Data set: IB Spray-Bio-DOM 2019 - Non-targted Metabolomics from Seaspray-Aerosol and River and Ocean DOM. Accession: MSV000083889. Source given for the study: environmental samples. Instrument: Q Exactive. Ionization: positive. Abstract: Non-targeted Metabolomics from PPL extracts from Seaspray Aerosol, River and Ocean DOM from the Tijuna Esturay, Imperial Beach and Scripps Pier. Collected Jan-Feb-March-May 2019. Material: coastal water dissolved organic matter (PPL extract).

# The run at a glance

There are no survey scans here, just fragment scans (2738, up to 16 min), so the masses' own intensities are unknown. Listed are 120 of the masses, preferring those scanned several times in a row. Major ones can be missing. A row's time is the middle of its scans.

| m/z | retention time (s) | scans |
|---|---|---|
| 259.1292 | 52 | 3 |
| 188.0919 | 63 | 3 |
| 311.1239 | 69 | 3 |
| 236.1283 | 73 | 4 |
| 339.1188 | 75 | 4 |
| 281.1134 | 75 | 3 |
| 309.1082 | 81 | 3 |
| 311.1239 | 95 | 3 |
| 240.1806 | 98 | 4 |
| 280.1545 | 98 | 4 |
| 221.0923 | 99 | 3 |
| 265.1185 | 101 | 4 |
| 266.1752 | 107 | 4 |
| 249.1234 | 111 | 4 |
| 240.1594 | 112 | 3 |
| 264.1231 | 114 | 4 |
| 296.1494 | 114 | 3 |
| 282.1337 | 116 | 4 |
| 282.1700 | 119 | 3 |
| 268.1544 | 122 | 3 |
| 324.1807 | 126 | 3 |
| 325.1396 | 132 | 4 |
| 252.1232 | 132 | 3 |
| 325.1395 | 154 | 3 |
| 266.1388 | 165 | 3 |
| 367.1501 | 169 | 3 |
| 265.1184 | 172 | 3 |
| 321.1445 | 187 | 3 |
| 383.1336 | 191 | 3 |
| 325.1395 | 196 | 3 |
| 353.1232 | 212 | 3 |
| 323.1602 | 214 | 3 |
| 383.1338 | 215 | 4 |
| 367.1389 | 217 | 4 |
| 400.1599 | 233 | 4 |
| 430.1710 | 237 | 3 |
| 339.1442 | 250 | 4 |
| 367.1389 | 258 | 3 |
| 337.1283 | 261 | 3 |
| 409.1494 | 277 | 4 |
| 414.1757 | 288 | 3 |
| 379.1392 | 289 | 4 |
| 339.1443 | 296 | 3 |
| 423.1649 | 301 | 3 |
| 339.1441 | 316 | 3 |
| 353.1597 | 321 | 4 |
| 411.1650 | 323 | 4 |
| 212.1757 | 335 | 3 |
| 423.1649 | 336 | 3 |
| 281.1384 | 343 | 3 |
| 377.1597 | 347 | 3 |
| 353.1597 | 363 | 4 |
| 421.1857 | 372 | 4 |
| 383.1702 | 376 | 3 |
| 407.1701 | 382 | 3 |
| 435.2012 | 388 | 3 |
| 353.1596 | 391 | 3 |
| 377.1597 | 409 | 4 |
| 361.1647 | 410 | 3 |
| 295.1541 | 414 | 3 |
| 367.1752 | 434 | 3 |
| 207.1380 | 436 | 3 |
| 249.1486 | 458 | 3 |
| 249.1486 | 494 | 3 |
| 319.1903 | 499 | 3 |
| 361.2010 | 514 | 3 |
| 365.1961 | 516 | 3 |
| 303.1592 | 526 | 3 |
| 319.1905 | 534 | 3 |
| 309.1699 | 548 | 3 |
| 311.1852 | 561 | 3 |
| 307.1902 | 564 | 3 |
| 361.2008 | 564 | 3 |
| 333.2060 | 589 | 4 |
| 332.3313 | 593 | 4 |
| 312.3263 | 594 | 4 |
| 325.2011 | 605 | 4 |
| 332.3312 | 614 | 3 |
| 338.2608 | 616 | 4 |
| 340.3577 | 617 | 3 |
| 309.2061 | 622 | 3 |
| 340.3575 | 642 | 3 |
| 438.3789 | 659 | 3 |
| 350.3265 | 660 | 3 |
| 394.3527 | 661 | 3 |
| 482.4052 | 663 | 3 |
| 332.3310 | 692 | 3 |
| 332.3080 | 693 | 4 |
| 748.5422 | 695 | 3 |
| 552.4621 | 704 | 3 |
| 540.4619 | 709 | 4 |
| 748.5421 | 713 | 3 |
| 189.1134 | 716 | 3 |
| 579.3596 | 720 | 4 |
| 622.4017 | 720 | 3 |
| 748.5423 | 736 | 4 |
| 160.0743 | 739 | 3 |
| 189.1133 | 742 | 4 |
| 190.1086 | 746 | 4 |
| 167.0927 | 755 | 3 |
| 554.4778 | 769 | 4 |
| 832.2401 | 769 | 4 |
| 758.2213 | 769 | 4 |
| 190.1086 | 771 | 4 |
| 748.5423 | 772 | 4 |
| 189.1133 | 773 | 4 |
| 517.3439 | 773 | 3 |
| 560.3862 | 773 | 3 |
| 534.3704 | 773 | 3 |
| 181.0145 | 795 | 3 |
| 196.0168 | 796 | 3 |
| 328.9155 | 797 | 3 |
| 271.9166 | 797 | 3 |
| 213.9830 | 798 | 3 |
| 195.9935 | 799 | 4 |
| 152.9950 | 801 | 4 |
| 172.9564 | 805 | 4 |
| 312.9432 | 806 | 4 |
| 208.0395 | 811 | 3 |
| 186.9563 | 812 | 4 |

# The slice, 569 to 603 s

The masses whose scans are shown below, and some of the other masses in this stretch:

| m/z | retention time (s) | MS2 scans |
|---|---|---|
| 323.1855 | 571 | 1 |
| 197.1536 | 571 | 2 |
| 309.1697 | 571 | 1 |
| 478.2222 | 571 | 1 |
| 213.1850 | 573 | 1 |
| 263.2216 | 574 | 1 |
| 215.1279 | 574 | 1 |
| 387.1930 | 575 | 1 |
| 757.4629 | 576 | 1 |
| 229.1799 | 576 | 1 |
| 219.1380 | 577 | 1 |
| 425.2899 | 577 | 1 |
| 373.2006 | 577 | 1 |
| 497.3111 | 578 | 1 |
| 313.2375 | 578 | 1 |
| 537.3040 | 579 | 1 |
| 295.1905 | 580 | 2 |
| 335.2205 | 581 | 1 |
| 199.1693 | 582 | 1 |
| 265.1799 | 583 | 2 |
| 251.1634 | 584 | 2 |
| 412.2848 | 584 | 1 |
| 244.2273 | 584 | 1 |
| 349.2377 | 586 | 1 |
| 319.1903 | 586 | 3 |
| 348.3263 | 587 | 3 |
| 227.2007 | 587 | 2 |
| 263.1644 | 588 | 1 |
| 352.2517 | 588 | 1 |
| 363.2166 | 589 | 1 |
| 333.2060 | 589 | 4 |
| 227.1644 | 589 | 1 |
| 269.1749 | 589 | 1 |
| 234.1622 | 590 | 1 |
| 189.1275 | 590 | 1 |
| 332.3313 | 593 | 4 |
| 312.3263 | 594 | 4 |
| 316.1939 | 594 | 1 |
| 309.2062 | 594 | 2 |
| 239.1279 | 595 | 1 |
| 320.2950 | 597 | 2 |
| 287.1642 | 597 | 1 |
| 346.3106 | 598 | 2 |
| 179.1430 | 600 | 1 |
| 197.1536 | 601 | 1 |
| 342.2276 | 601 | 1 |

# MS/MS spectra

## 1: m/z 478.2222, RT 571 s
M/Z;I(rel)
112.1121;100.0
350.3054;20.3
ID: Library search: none. Tentative formulas, best first: C28H32NO6+ 0.71. Low-mass fragments fit 112.1121 C7H14N+.

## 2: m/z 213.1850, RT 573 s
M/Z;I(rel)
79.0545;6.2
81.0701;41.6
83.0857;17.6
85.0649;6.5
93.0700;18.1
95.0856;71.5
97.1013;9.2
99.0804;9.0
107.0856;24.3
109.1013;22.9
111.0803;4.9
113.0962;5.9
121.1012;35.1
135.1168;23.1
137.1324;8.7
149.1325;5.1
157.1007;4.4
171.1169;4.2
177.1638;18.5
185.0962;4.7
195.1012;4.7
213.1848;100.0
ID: Ion C13H25O2+, likely [M+H]+ of C13H24O2; structure open. (p = 0.90).
Peak assignments:
  213.1848 = C13H25O2+ precursor
  177.1638 = C13H21+
  149.1325 = C11H17+
  137.1324 = C10H17+
  135.1168 = C10H15+
  113.0962 = C7H13O+
  111.0803 = C7H11O+
  109.1013 = C8H13+
  107.0856 = C8H11+
  99.0804 = C6H11O+
  97.1013 = C7H13+
  95.0856 = C7H11+
  93.0700 = C7H9+
  85.0649 = C5H9O+
  83.0857 = C6H11+
  81.0701 = C6H9+
  79.0545 = C6H7+

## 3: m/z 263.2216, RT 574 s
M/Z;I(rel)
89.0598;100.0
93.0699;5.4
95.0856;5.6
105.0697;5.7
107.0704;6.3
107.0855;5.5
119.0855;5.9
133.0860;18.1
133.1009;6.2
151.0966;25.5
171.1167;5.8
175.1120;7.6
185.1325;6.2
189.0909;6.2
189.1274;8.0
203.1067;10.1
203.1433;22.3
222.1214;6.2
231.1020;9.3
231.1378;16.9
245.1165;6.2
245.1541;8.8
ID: Tentatively 2-[2-(2-octoxyethoxy)ethoxy]ethanol, CCCCCCCCOCCOCCOCCO or a related isomer (C14H30O4, [M+H]+). (p = 0.51). Class: Organooxygen compounds.
Structure candidates for C14H30O4 [M+H]+, most likely first:
  20% 2-[2-(2-octoxyethoxy)ethoxy]ethanol, CCCCCCCCOCCOCCOCCO
  80% none of these
Peak assignments:
  151.0966 = C6H15O4+
  133.1009 = C10H13+
  119.0855 = C9H11+
  107.0855 = C8H11+
  107.0704 = C4H11O3+
  105.0697 = C8H9+
  95.0856 = C7H11+
  93.0699 = C7H9+

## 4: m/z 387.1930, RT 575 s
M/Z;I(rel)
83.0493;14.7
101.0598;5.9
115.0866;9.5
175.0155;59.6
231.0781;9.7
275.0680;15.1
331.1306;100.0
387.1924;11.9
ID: Best ion formula, uncertain: C21H27N2O5+.

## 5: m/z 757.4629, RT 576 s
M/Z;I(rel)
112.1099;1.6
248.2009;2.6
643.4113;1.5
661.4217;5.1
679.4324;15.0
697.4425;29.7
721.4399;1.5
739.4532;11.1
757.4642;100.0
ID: Ion C42H65N2O10+, likely [M+H]+ of C42H64N2O10; structure open. (p = 0.74).
Structure candidates for C42H64N2O10 [M+H]+, most likely first:
  5% CNCCNCC1(O)C2OC(=O)C=C2C2C(CC3(O)C2(C)CCC2C3(O)CC3CC(C(C)C4CCCC4)CCC4C(O)CCC2(C=O)C34OC(C)=O)C1O (in silico)
  3% CNCCNCC1(O)C2OC(=O)C=C2C2C(CC3(OC(C)=O)C2(C)CCC2C3(O)CC3CC(C(C)C4CCCC4)CCC4C(O)CCC2(C=O)C34O)C1O (in silico)
  3% CNCCNCC1(O)C2OC(=O)C=C2C2C(CC3(O)C2(C)CCC2C3(O)CC3CC(C(C)C4CCCC4)CCC4C(OC(C)=O)CCC2(C=O)C34O)C1O (in silico)
  89% none of these
Peak assignments:
  757.4642 = C42H65N2O10+ precursor
  739.4532 = C42H63N2O9+
  697.4425 = C40H61N2O8+
  679.4324 = C40H59N2O7+
  661.4217 = C40H57N2O6+
  643.4113 = C40H55N2O5+
  248.2009 = C16H26NO+

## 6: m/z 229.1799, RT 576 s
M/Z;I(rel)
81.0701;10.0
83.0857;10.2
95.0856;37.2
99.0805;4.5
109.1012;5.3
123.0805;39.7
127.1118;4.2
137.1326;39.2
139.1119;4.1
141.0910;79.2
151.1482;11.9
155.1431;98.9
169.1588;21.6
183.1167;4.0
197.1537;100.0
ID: Level 3: related to the [M+H]+ ion of Methyl jasmonate, CCC=CCC1C(=O)CCC1CC(=O)OC, with +H4 (+4.0313 Da). 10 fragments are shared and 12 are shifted. That gives C13H24O3 ([M+H]+). The formula is firmer than the structure.
Peak assignments:
  197.1537 = C12H21O2+
  169.1588 = C11H21O+
  155.1431 = C10H19O+
  151.1482 = C11H19+
  141.0910 = C8H13O2+
  137.1326 = C10H17+
  127.1118 = C8H15O+
  123.0805 = C8H11O+
  109.1012 = C8H13+
  99.0805 = C6H11O+
  95.0856 = C7H11+
  83.0857 = C6H11+
  81.0701 = C6H9+

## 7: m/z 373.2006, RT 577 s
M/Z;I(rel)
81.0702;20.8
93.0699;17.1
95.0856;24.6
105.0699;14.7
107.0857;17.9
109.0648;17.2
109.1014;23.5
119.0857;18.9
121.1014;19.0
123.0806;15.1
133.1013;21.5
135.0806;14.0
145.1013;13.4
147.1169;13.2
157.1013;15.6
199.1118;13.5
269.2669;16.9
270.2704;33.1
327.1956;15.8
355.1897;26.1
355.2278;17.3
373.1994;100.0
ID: Composition C22H29O5+; not identified further. (p = 1.00).
Structure candidates, most likely first:
  15% Neoquassin, COC1=CC(C)C2CC3OC(O)CC4C(C)=C(OC)C(=O)C(C2(C)C1=O)C34C as [M+H-H2O]+
  7% COCc1occ2c1CCC1(C)C3=CC4OC4(C(C)C)C(O)C34OC4CC21 as [M+H]+
  7% COC1C23OC2CC2c4coc(CO)c4CCC2(C)C3=CC2OC21C(C)C as [M+H]+
  4% COCc1occ2c1CCC1(C)C3=CC4OC4(C(C)C)C(O)C34CC(O4)C21 as [M+H]+
  67% none of these
Peak assignments:
  373.1994 = C22H29O5+ precursor
  355.1897 = C22H27O4+
  327.1956 = C21H27O3+
  199.1118 = C14H15O+
  157.1013 = C12H13+
  147.1169 = C11H15+
  145.1013 = C11H13+
  135.0806 = C9H11O+
  133.1013 = C10H13+
  123.0806 = C8H11O+
  121.1014 = C9H13+
  119.0857 = C9H11+
  109.1014 = C8H13+
  109.0648 = C7H9O+
  107.0857 = C8H11+
  105.0699 = C8H9+
  95.0856 = C7H11+
  93.0699 = C7H9+
  81.0702 = C6H9+

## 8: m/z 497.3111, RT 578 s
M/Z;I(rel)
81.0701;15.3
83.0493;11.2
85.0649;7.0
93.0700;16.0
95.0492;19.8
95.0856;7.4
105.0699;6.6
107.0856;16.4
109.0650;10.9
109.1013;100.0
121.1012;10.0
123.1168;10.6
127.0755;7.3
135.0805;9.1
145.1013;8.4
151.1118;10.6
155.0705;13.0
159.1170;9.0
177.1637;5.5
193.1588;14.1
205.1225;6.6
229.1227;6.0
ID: Ion C27H45O8+, likely [M+H]+ of C27H44O8; structure open. (p = 0.85).
Peak assignments:
  229.1227 = C15H17O2+
  205.1225 = C13H17O2+
  193.1588 = C13H21O+
  177.1637 = C13H21+
  159.1170 = C12H15+
  155.0705 = C8H11O3+
  151.1118 = C10H15O+
  145.1013 = C11H13+
  135.0805 = C9H11O+
  127.0755 = C7H11O2+
  123.1168 = C9H15+
  121.1012 = C9H13+
  109.1013 = C8H13+
  109.0650 = C7H9O+
  107.0856 = C8H11+
  105.0699 = C8H9+
  95.0856 = C7H11+
  95.0492 = C6H7O+
  93.0700 = C7H9+
  85.0649 = C5H9O+
  83.0493 = C5H7O+
  81.0701 = C6H9+

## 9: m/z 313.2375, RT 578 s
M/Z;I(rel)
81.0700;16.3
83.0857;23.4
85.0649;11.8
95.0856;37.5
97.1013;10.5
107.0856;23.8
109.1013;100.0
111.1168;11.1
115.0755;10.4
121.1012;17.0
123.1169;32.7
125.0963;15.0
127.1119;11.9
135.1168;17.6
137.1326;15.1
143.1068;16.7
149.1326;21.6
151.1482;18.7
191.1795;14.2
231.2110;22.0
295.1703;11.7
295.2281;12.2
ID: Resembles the [M+H]+ spectrum of Nephrosteranic acid (CCCCCCCCCCCC1OC(=O)C(C)C1C(=O)O, m/z 299.2217); the precursor differs by +CH2. (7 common, 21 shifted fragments) Ion C18H33O4+, neutral C18H32O4. Treat the relationship as a lead only.
Peak assignments:
  231.2110 = C17H27+
  191.1795 = C14H23+
  151.1482 = C11H19+
  149.1326 = C11H17+
  137.1326 = C10H17+
  135.1168 = C10H15+
  125.0963 = C8H13O+
  123.1169 = C9H15+
  121.1012 = C9H13+
  111.1168 = C8H15+
  109.1013 = C8H13+
  107.0856 = C8H11+
  97.1013 = C7H13+
  95.0856 = C7H11+
  83.0857 = C6H11+
  81.0700 = C6H9+

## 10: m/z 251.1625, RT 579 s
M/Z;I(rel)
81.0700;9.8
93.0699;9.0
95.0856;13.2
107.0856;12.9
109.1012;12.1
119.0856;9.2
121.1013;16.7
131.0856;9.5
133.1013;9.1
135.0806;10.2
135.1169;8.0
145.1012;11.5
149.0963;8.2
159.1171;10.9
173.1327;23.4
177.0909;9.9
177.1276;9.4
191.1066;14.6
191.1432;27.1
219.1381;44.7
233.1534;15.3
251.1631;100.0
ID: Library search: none. No confident formula. Low-mass fragments fit 173.1327 C13H17+, 159.1171 C12H15+, 149.0963 C10H13O+, 145.1012 C11H13+, 135.1169 C10H15+, 135.0806 C9H11O+, 133.1013 C10H13+, 131.0856 C10H11+, 121.1013 C9H13+, 119.0856 C9H11+, 109.1012 C8H13+, 107.0856 C8H11+, 95.0856 C7H11+, 93.0699 C7H9+, 81.0700 C6H9+.

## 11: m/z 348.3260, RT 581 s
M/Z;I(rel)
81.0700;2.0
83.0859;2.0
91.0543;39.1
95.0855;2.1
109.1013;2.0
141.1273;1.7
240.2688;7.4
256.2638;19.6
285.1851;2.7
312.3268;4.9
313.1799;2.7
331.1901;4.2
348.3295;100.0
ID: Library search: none. Tentative formulas, best first: C23H42NO+ 0.83. The first would be C23H41NO as [M+H]+. Assuming C23H42NO+: fragment formulas: 256.2638 C16H34NO+, 240.2688 C16H34N+, 141.1273 C9H17O+, 109.1013 C8H13+, 95.0855 C7H11+, 91.0543 C7H7+, 83.0859 C6H11+, 81.0700 C6H9+.

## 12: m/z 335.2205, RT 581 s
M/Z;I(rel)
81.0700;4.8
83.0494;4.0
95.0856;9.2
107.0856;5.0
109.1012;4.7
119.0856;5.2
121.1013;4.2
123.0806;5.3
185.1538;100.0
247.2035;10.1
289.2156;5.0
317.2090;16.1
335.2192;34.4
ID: Elutes with scan 9, and the two masses fit one molecule, C18H32O4, as [M+H]+ there and [M+Na]+ here. Going by this scan only: Best ion formula, uncertain: C20H31O4+. This scan alone may not settle the call. (p = 0.82).
Peak assignments:
  335.2192 = C20H31O4+ precursor
  289.2156 = C19H29O2+
  185.1538 = C11H21O2+
  123.0806 = C8H11O+
  121.1013 = C9H13+
  119.0856 = C9H11+
  109.1012 = C8H13+
  107.0856 = C8H11+
  95.0856 = C7H11+
  83.0494 = C5H7O+
  81.0700 = C6H9+

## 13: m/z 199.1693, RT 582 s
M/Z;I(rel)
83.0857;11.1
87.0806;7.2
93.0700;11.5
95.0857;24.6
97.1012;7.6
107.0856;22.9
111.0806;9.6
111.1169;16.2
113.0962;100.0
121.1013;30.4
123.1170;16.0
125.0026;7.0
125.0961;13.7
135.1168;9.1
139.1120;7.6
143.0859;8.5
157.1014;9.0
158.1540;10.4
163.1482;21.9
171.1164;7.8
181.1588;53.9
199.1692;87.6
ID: Ion C12H23O2+, likely [M+H]+ of C12H22O2; structure open. (p = 0.88).
Peak assignments:
  199.1692 = C12H23O2+ precursor
  181.1588 = C12H21O+
  163.1482 = C12H19+
  139.1120 = C9H15O+
  135.1168 = C10H15+
  125.0961 = C8H13O+
  123.1170 = C9H15+
  121.1013 = C9H13+
  113.0962 = C7H13O+
  111.1169 = C8H15+
  111.0806 = C7H11O+
  107.0856 = C8H11+
  97.1012 = C7H13+
  95.0857 = C7H11+
  93.0700 = C7H9+
  87.0806 = C5H11O+
  83.0857 = C6H11+

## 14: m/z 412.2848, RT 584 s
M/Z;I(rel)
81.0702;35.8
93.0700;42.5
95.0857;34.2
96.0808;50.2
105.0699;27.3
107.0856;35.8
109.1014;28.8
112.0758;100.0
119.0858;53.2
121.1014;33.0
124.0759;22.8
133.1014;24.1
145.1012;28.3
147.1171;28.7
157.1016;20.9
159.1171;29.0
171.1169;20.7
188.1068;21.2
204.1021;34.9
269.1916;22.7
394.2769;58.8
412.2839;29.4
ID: Composition C26H38NO3+; not identified further. (p = 0.99).
Peak assignments:
  412.2839 = C26H38NO3+ precursor
  204.1021 = C12H14NO2+
  188.1068 = C12H14NO+
  171.1169 = C13H15+
  159.1171 = C12H15+
  157.1016 = C12H13+
  147.1171 = C11H15+
  145.1012 = C11H13+
  133.1014 = C10H13+
  124.0759 = C7H10NO+
  121.1014 = C9H13+
  119.0858 = C9H11+
  112.0758 = C6H10NO+
  109.1014 = C8H13+
  107.0856 = C8H11+
  105.0699 = C8H9+
  96.0808 = C6H10N+
  95.0857 = C7H11+
  93.0700 = C7H9+
  81.0702 = C6H9+

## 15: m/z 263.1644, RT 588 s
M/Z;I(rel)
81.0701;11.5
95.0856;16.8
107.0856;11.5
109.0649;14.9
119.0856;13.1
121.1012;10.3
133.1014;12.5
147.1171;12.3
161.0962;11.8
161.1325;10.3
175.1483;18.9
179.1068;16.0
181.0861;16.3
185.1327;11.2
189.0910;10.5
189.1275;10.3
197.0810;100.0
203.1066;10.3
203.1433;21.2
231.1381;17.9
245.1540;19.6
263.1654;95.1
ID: Composition C16H23O3+; not identified further. (p = 0.99).
Peak assignments:
  263.1654 = C16H23O3+ precursor
  245.1540 = C16H21O2+
  231.1381 = C15H19O2+
  203.1433 = C14H19O+
  203.1066 = C13H15O2+
  189.1275 = C13H17O+
  189.0910 = C12H13O2+
  185.1327 = C14H17+
  181.0861 = C10H13O3+
  179.1068 = C11H15O2+
  175.1483 = C13H19+
  161.1325 = C12H17+
  161.0962 = C11H13O+
  147.1171 = C11H15+
  133.1014 = C10H13+
  121.1012 = C9H13+
  119.0856 = C9H11+
  109.0649 = C7H9O+
  107.0856 = C8H11+
  95.0856 = C7H11+
  81.0701 = C6H9+

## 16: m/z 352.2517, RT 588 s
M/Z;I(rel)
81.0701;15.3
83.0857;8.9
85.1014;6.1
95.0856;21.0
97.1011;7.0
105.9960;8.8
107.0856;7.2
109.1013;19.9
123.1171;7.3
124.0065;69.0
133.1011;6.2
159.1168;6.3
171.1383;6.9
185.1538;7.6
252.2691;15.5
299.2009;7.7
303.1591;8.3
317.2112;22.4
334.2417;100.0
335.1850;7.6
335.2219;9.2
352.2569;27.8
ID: Ion C17H38NO4S+, likely [M+H]+ of C17H37NO4S; structure open. (p = 0.94). Class: Organic sulfonic acids and derivatives.
Peak assignments:
  334.2417 = C17H36NO3S+
  252.2691 = C17H34N+
  185.1538 = C11H21O2+
  171.1383 = C10H19O2+
  159.1168 = C12H15+
  133.1011 = C10H13+
  124.0065 = C2H6NO3S+
  123.1171 = C9H15+
  109.1013 = C8H13+
  107.0856 = C8H11+
  105.9960 = C2H4NO2S+
  97.1011 = C7H13+
  95.0856 = C7H11+
  85.1014 = C6H13+
  83.0857 = C6H11+
  81.0701 = C6H9+

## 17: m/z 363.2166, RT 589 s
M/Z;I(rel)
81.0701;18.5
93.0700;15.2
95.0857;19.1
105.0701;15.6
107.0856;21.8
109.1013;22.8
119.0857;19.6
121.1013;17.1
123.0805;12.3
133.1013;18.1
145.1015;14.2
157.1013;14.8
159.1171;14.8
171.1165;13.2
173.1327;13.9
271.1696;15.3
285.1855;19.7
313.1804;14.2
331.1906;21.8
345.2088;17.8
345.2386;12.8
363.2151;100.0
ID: Ion C21H31O5+, likely [M+H]+ of C21H30O5; structure open. (p = 0.71).
Peak assignments:
  363.2151 = C21H31O5+ precursor
  331.1906 = C20H27O4+
  313.1804 = C20H25O3+
  285.1855 = C19H25O2+
  271.1696 = C18H23O2+
  173.1327 = C13H17+
  171.1165 = C13H15+
  159.1171 = C12H15+
  157.1013 = C12H13+
  145.1015 = C11H13+
  133.1013 = C10H13+
  123.0805 = C8H11O+
  121.1013 = C9H13+
  119.0857 = C9H11+
  109.1013 = C8H13+
  107.0856 = C8H11+
  105.0701 = C8H9+
  95.0857 = C7H11+
  93.0700 = C7H9+
  81.0701 = C6H9+

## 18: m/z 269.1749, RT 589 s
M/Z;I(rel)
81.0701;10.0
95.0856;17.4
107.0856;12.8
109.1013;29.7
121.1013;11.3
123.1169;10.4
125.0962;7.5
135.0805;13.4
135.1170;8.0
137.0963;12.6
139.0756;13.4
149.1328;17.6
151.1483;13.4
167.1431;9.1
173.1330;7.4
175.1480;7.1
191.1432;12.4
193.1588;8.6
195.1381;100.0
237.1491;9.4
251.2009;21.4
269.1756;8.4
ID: Ion C15H25O4+, likely [M+H]+ of C15H24O4; structure open. (p = 0.90).
Peak assignments:
  269.1756 = C15H25O4+ precursor
  237.1491 = C14H21O3+
  195.1381 = C12H19O2+
  193.1588 = C13H21O+
  191.1432 = C13H19O+
  175.1480 = C13H19+
  173.1330 = C13H17+
  167.1431 = C11H19O+
  151.1483 = C11H19+
  149.1328 = C11H17+
  139.0756 = C8H11O2+
  137.0963 = C9H13O+
  135.1170 = C10H15+
  135.0805 = C9H11O+
  125.0962 = C8H13O+
  123.1169 = C9H15+
  121.1013 = C9H13+
  109.1013 = C8H13+
  107.0856 = C8H11+
  95.0856 = C7H11+
  81.0701 = C6H9+

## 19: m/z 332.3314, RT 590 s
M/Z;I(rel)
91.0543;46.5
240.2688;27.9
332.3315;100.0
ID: Benzyl-dimethyl-tetradecylammonium, CCCCCCCCCCCCCC[N+](C)(C)Cc1ccccc1 or a close isomer (C23H42N, [M]+). (p = 0.97). Class: Benzene and substituted derivatives.
Peak assignments:
  332.3315 = C23H42N+ precursor
  240.2688 = C16H34N+
  91.0543 = C7H7+

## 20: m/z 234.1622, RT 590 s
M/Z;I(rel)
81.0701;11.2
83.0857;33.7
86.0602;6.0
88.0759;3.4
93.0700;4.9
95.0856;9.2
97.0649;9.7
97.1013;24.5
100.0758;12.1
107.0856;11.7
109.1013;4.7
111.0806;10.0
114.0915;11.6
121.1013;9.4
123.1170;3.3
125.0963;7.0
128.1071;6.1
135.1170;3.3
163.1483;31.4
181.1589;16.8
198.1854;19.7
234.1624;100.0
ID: Tentatively 12-chlorododecanamide, NC(=O)CCCCCCCCCCCCl or a related isomer (C12H24ClNO, [M+H]+). (p = 0.68).
Peak assignments:
  234.1624 = C12H25ClNO+ precursor
  198.1854 = C12H24NO+
  128.1071 = C7H14NO+
  125.0963 = C8H13O+
  123.1170 = C9H15+
  121.1013 = C9H13+
  114.0915 = C6H12NO+
  111.0806 = C7H11O+
  109.1013 = C8H13+
  107.0856 = C8H11+
  100.0758 = C5H10NO+
  97.1013 = C7H13+
  97.0649 = C6H9O+
  95.0856 = C7H11+
  93.0700 = C7H9+
  88.0759 = C4H10NO+
  86.0602 = C4H8NO+
  83.0857 = C6H11+
  81.0701 = C6H9+

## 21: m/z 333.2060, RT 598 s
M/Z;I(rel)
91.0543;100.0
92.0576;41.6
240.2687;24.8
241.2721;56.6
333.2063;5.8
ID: Composition C20H29O4+; not identified further. This scan alone may not settle the call.

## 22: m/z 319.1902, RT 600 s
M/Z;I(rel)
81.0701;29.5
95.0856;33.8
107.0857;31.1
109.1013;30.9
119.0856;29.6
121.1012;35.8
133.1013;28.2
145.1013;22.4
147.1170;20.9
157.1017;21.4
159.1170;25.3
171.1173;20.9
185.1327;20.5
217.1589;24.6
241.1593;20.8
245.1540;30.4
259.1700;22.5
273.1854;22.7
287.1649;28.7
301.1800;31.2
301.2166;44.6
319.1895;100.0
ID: Composition C19H27O4+; not identified further. (p = 1.00).
Peak assignments:
  319.1895 = C19H27O4+ precursor
  301.1800 = C19H25O3+
  287.1649 = C18H23O3+
  273.1854 = C18H25O2+
  259.1700 = C17H23O2+
  245.1540 = C16H21O2+
  241.1593 = C17H21O+
  217.1589 = C15H21O+
  185.1327 = C14H17+
  171.1173 = C13H15+
  159.1170 = C12H15+
  157.1017 = C12H13+
  147.1170 = C11H15+
  145.1013 = C11H13+
  133.1013 = C10H13+
  121.1012 = C9H13+
  119.0856 = C9H11+
  109.1013 = C8H13+
  107.0857 = C8H11+
  95.0856 = C7H11+
  81.0701 = C6H9+

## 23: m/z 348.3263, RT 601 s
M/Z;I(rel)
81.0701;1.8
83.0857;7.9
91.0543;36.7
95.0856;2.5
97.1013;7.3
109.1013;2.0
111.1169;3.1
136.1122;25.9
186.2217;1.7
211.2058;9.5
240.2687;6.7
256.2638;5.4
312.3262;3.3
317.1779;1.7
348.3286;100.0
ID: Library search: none. Tentative formulas, best first: C23H42NO+ 0.86. The first would be C23H41NO as [M+H]+. Assuming C23H42NO+: peaks explained: 256.2638 C16H34NO+, 240.2687 C16H34N+, 211.2058 C14H27O+, 186.2217 C12H28N+, 136.1122 C9H14N+, 111.1169 C8H15+, 109.1013 C8H13+, 97.1013 C7H13+, 95.0856 C7H11+, 91.0543 C7H7+, 83.0857 C6H11+, 81.0701 C6H9+.

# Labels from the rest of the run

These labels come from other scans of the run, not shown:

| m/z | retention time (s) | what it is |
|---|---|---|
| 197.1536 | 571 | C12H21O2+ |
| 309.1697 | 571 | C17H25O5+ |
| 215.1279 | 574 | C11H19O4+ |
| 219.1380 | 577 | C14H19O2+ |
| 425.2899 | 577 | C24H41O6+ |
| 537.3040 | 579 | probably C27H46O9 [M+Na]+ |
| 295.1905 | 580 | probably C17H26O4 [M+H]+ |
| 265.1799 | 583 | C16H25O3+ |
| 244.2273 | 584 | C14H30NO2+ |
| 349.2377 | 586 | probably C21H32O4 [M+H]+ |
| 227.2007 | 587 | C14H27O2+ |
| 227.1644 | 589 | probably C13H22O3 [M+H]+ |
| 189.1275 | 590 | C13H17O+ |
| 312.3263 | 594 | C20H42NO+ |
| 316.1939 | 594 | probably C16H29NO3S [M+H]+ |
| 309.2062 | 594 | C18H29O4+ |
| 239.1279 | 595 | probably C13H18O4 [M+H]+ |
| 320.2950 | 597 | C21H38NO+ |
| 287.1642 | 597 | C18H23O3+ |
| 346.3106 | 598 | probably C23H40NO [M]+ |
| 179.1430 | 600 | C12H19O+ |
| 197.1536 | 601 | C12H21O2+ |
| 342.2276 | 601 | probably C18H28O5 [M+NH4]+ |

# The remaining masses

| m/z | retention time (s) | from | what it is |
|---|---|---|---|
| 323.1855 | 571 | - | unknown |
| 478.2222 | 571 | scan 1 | unknown |
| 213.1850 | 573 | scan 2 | probably C13H24O2 [M+H]+ |
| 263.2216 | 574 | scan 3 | tentatively 2-[2-(2-octoxyethoxy)ethoxy]ethanol or an isomer, C14H30O4 [M+H]+, usually a lab contaminant |
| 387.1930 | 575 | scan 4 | tentatively C21H27N2O5+ |
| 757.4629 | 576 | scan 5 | probably C42H64N2O10 [M+H]+ |
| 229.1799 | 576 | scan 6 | probably C13H24O3 [M+H]+ |
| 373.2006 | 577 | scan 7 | C22H29O5+ |
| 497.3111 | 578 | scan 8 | probably C27H44O8 [M+H]+ |
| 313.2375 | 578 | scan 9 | probably C18H32O4 [M+H]+ |
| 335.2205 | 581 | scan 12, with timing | tentatively C20H31O4+, though it may just be [M+Na]+ of the molecule that gives 313.2375 (C18H32O4) |
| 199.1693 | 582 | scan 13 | probably C12H22O2 [M+H]+ |
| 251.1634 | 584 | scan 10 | unknown |
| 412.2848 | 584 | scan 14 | C26H38NO3+ |
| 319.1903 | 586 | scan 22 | C19H27O4+ |
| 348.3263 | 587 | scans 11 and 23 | unknown |
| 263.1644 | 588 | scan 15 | C16H23O3+ |
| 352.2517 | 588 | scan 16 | probably C17H37NO4S [M+H]+ |
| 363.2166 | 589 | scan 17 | probably C21H30O5 [M+H]+ |
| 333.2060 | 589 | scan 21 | probably C20H29O4+ |
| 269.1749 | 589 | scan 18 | probably C15H24O4 [M+H]+ |
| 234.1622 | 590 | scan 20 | tentatively 12-chlorododecanamide or an isomer, C12H24ClNO [M+H]+ |
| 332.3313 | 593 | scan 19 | Benzyl-dimethyl-tetradecylammonium or an isomer, C23H42N [M]+, usually a lab contaminant |